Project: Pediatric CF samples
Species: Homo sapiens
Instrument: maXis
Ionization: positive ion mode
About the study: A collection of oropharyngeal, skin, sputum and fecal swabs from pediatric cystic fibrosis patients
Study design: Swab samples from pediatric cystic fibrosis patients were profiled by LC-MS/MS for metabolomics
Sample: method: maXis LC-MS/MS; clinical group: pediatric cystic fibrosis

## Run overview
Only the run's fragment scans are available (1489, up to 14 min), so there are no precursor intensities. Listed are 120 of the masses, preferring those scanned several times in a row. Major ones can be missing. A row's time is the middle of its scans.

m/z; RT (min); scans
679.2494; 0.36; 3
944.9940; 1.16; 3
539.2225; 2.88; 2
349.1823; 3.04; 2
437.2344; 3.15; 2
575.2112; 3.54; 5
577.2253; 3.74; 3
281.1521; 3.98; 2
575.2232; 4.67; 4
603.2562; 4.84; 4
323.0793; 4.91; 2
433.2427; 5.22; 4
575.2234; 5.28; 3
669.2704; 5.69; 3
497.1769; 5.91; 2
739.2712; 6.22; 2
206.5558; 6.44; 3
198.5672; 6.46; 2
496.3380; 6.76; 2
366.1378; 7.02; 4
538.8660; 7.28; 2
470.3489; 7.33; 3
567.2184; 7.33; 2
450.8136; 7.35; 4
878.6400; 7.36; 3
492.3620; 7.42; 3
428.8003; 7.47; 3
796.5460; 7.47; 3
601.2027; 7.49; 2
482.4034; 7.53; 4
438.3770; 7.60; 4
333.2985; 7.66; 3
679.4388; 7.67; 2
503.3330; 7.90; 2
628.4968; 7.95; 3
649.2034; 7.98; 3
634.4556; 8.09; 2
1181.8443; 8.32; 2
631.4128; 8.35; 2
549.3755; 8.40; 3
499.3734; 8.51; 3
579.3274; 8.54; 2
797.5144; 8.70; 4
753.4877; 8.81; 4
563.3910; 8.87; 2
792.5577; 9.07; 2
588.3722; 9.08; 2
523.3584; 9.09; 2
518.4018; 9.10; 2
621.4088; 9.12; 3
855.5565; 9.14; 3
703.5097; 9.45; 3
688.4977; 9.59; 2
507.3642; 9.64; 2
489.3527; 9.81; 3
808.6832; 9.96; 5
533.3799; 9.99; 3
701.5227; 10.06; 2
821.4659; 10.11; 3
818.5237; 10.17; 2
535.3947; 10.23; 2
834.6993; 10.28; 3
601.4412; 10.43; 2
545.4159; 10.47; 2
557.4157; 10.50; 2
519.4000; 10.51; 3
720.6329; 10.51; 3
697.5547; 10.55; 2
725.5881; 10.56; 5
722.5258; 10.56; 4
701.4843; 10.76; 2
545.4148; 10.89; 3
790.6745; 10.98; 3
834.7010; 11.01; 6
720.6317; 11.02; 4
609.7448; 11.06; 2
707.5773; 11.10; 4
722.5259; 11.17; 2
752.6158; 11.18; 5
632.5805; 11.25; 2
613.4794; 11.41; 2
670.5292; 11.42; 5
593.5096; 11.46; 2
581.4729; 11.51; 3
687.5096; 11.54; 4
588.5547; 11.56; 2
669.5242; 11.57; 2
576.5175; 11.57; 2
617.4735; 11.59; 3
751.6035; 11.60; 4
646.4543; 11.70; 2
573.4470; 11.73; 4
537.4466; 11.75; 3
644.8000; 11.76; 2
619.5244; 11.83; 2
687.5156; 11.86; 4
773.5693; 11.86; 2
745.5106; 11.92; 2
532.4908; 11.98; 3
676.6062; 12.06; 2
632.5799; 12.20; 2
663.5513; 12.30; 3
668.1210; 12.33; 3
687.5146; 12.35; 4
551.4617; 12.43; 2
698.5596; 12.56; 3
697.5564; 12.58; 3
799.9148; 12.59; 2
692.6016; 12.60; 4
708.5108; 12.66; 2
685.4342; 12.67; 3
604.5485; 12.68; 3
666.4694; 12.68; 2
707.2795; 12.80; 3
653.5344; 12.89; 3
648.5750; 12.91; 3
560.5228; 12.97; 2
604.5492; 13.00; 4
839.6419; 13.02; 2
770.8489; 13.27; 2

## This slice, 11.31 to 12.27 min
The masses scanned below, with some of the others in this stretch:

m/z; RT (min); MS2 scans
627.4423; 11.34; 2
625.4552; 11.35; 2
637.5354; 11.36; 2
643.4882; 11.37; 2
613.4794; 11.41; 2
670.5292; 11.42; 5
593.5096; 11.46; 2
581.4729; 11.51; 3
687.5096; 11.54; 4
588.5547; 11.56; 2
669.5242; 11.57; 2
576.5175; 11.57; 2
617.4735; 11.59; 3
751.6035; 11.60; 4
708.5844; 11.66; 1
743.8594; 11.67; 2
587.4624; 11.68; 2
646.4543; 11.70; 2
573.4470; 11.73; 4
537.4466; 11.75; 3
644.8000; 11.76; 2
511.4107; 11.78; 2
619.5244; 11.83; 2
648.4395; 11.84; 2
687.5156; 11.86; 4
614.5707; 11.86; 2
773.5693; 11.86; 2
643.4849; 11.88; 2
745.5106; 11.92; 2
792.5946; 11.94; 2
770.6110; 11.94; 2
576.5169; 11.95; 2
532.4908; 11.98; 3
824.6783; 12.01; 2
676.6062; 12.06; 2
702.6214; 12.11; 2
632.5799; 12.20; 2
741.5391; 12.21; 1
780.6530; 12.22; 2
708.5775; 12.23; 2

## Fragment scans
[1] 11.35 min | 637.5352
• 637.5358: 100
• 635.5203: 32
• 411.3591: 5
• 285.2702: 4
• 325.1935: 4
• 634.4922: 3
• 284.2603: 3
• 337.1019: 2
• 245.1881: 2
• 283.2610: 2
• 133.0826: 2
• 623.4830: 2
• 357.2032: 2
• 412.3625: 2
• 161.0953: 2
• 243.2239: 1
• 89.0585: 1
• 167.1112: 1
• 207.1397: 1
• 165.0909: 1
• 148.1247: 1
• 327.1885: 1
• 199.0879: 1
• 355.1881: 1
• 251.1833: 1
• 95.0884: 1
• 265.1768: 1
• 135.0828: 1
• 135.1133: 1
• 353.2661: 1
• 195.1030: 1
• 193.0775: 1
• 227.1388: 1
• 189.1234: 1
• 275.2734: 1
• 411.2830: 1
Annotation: Tentative composition C39H73O6+. This scan alone may not settle the call.

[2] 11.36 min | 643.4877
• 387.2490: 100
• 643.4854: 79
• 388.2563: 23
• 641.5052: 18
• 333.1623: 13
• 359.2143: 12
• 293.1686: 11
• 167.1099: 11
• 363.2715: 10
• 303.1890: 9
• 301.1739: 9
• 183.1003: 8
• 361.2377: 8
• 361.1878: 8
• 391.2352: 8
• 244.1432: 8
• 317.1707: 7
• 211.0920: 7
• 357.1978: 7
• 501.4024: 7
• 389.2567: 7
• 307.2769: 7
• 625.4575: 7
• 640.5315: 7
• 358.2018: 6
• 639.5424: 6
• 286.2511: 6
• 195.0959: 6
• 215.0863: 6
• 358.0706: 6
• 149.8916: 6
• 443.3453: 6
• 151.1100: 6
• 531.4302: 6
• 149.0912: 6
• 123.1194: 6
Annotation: Tentative composition C38H68NaO6+.
Annotated peaks:
  183.1003 C10H15O3+
  317.1707 C17H26NaO4+
  361.2377 C22H33O4+
  363.2715 C19H39O6+
  387.2490 C22H36NaO4+
  388.2563 C22H37NaO4+•
  643.4854 C38H68NaO6+ precursor

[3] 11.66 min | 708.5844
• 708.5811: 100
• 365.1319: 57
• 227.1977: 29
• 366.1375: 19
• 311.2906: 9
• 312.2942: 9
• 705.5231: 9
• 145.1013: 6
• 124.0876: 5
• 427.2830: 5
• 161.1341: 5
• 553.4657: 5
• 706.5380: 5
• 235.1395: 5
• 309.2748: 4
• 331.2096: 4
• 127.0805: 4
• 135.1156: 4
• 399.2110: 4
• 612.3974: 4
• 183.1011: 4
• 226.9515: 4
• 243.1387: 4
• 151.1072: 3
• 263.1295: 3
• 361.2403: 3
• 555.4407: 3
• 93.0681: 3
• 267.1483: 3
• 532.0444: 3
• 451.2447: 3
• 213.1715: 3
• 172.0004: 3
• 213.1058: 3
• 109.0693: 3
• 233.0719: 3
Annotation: Low-mass fragments fit 151.1072 C5H15N2O3+, 145.1013 C11H13+, 135.1156 C10H15+.

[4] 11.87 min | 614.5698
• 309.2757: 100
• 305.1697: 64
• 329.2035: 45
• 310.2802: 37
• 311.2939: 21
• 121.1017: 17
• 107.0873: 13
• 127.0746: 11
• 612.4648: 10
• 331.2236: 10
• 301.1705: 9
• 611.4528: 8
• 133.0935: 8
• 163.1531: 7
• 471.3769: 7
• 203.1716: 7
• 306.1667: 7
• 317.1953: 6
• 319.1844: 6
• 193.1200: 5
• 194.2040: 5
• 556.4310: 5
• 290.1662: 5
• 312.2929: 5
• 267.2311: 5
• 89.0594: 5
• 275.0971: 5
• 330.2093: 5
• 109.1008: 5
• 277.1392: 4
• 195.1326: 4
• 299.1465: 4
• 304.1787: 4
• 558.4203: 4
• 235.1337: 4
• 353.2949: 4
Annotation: Tentative composition C37H76NO5+. This scan alone may not settle the call. Some main peaks are unassigned, so the spectrum may be mixed.

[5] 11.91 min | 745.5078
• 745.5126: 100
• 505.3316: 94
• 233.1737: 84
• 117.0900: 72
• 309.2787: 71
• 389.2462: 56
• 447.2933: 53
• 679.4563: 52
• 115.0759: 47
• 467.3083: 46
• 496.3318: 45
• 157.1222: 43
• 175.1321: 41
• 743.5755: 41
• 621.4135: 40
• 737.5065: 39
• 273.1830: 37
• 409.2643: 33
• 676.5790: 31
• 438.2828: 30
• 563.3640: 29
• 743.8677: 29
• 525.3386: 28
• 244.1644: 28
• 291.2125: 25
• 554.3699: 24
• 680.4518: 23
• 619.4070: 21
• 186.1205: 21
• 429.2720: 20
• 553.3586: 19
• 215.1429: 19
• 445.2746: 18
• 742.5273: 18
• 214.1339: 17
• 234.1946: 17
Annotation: Low-mass fragments fit 157.1222 C9H17O2+.

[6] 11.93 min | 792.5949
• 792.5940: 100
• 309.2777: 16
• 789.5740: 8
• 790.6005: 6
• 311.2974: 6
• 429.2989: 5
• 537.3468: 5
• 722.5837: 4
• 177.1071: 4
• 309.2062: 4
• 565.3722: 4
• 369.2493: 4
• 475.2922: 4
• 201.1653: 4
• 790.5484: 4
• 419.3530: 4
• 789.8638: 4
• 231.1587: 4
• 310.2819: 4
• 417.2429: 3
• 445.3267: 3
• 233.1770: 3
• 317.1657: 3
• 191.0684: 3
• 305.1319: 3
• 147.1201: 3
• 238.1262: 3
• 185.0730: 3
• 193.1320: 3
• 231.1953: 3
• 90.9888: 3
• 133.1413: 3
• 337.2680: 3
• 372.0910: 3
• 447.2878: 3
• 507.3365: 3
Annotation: The ion is C44H83NNaO9+. This ion alone may not settle the call.

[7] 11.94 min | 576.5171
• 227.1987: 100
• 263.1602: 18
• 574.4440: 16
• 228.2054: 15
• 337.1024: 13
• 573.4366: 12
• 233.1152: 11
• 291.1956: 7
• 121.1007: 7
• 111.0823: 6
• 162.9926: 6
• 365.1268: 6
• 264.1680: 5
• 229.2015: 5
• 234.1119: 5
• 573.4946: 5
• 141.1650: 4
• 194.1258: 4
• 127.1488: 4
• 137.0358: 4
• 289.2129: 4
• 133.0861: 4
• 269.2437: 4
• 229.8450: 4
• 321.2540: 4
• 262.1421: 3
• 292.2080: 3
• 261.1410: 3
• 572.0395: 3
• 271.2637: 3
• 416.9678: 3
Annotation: C33H70NO6+; most likely C33H66O6 as [M+NH4]+. No structure assigned. Class: Fatty Acyls. This scan alone may not settle the call.
Possible structures for C33H66O6 [M+NH4]+ (probability):
  2-[2-[2-(2-tridecoxyethoxy)ethoxy]ethoxy]ethyl dodecanoate, CCCCCCCCCCCCCOCCOCCOCCOCCOC(=O)CCCCCCCCCCC: 46%
  not listed: 54%
Annotated peaks:
  121.1007 C9H13+
  227.1987 C14H27O2+

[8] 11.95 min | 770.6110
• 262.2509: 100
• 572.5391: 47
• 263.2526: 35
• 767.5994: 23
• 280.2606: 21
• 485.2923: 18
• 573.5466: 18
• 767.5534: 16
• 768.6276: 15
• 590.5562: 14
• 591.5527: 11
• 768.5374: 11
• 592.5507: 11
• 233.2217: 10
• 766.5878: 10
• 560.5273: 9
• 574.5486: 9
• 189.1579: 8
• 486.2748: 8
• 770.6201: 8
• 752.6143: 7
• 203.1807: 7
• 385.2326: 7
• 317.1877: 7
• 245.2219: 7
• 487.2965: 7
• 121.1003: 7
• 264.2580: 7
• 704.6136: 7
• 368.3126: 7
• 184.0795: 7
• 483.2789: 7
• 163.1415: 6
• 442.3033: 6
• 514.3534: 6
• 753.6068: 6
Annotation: C44H84NO9+; most likely C44H83NO9 as [M+H]+. No structure assigned.

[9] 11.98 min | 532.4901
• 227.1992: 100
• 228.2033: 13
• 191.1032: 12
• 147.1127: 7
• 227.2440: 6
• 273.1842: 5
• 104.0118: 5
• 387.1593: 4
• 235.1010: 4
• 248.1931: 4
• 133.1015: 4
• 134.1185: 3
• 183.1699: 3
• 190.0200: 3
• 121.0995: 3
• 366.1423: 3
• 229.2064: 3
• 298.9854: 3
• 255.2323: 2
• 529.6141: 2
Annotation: Tentatively 2-[2-(2-tridecoxyethoxy)ethoxy]ethyl dodecanoate, CCCCCCCCCCCCCOCCOCCOCCOC(=O)CCCCCCCCCCC or a related isomer (C31H62O5, [M+NH4]+). This scan alone may not settle the call.
Annotated peaks:
  227.1992 C14H27O2+

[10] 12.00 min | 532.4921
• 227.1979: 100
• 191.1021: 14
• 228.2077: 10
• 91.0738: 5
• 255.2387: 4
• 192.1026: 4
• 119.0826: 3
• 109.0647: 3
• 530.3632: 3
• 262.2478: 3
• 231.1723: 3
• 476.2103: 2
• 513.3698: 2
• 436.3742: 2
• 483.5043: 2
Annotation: The ion is C31H66NO5+. This scan alone may not settle the call. Some main peaks are unassigned, so the spectrum may be mixed.

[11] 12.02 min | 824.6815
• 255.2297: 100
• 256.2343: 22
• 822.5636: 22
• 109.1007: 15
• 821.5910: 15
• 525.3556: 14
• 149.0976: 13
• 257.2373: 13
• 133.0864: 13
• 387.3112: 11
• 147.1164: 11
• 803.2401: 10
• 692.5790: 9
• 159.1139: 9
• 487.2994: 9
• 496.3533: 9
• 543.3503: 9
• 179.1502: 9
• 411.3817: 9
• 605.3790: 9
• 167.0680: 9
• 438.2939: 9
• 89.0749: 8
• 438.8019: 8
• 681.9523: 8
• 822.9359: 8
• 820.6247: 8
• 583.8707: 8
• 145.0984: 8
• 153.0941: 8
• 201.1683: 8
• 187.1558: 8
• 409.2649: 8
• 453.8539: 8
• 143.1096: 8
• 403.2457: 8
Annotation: Low-mass fragments fit 147.1164 C11H15+, 133.0864 C6H13O3+, 109.1007 C8H13+.

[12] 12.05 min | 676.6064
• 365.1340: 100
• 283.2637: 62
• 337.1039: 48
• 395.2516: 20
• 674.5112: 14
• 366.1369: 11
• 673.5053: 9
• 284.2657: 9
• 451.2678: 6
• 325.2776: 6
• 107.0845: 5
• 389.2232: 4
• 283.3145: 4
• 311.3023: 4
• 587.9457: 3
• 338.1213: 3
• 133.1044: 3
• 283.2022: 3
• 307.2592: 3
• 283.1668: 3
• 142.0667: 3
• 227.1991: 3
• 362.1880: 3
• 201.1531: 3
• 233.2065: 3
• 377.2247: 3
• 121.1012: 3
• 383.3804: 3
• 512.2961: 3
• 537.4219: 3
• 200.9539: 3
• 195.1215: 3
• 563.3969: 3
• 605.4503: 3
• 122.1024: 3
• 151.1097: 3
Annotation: Tentative composition C39H82NO7+.

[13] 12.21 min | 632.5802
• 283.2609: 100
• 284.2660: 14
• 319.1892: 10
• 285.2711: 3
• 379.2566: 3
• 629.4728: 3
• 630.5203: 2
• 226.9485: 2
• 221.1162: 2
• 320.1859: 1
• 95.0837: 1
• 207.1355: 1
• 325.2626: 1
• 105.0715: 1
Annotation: Tentatively CCCCCCCCCCCCCCCC(=O)OCCOCCOCCOCCOCCCCCCCCCCCCC or a related isomer (C37H74O6, [M+NH4]+). Class: Fatty Acyls.
Possible structures for C37H74O6 [M+NH4]+ (probability):
  CCCCCCCCCCCCCCCC(=O)OCCOCCOCCOCCOCCCCCCCCCCCCC: 39%
  not listed: 61%
Annotated peaks:
  283.2609 C18H35O2+

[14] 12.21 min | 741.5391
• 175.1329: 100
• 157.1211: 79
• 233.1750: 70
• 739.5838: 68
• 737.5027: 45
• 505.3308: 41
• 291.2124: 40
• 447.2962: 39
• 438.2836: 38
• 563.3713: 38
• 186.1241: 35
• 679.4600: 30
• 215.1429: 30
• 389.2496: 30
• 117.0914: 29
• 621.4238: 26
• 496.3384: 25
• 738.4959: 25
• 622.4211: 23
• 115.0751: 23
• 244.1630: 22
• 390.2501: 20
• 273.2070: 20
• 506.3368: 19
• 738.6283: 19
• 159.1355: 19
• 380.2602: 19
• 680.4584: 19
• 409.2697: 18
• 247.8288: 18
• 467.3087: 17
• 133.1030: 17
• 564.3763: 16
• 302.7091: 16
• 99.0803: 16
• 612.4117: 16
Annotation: Low-mass fragments fit 117.0914 C6H13O2+, 115.0751 C6H11O2+, 99.0803 C6H11O+.

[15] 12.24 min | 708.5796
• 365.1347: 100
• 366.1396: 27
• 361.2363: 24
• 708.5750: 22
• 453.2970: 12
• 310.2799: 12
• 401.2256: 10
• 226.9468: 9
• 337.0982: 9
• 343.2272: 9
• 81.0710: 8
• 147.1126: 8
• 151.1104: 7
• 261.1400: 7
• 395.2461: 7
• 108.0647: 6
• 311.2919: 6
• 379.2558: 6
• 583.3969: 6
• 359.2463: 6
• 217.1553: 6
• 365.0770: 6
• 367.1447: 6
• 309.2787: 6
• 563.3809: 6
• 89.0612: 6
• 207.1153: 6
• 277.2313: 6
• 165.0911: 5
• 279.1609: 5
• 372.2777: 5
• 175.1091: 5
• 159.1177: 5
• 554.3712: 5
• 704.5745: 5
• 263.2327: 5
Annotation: Low-mass fragments fit 165.0911 C10H13O2+, 147.1126 C6H15N2O2+, 108.0647 C3H10NO3+.

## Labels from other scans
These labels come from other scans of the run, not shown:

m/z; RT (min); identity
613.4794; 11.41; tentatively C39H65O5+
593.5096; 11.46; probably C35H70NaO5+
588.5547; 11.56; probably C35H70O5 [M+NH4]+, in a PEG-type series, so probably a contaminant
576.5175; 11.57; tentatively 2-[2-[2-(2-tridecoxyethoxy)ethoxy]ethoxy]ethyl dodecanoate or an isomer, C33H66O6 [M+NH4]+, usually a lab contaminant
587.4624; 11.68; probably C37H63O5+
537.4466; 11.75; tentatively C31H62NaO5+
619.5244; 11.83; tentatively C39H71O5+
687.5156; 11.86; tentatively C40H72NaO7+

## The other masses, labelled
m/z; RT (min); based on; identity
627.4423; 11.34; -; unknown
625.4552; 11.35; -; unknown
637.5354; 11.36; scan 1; tentatively C39H73O6+
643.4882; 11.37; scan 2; tentatively C38H68NaO6+
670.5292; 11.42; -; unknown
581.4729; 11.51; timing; probably [M+Na]+ of the molecule that gives 576.5175 (C33H66O6), usually a lab contaminant
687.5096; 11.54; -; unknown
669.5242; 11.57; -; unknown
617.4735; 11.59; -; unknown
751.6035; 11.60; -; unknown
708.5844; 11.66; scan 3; unknown
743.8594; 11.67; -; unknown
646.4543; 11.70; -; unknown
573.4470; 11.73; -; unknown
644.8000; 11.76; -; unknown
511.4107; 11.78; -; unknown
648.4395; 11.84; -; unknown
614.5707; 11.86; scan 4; tentatively C37H76NO5+ (the spectrum may be mixed)
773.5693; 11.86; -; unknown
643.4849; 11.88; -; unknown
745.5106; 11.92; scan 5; unknown
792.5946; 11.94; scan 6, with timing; probably [M+Na]+ of the molecule that gives 770.6110 (C44H83NO9)
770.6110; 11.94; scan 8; probably C44H83NO9 [M+H]+
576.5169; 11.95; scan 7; probably C33H66O6 [M+NH4]+
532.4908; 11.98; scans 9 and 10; tentatively 2-[2-(2-tridecoxyethoxy)ethoxy]ethyl dodecanoate or an isomer, C31H62O5 [M+NH4]+, usually a lab contaminant
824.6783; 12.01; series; probably an ethoxylated polymer, in a series 44.026 Da apart in neutral mass
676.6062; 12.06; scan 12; tentatively C39H82NO7+, in a PEG-type series, so probably a contaminant
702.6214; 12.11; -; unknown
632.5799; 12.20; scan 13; tentatively CCCCCCCCCCCCCCCC(=O)OCCOCCOCCOCCOCCCCCCCCCCCCC or an isomer, C37H74O6 [M+NH4]+, usually a lab contaminant
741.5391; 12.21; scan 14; unknown
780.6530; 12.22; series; probably an ethoxylated polymer, in a series 44.026 Da apart in neutral mass
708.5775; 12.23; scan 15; unknown

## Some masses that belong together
- At 11.57 min, 2 masses probably come from one molecule, tentatively 2-[2-[2-(2-tridecoxyethoxy)ethoxy]ethoxy]ethyl dodecanoate or an isomer (C33H66O6), usually a lab contaminant: 576.5175 [M+NH4]+ and 581.4729 [M+Na]+.
- At 11.94 min, 2 masses probably come from one molecule, C44H83NO9: 770.6110 [M+H]+ and 792.5946 [M+Na]+.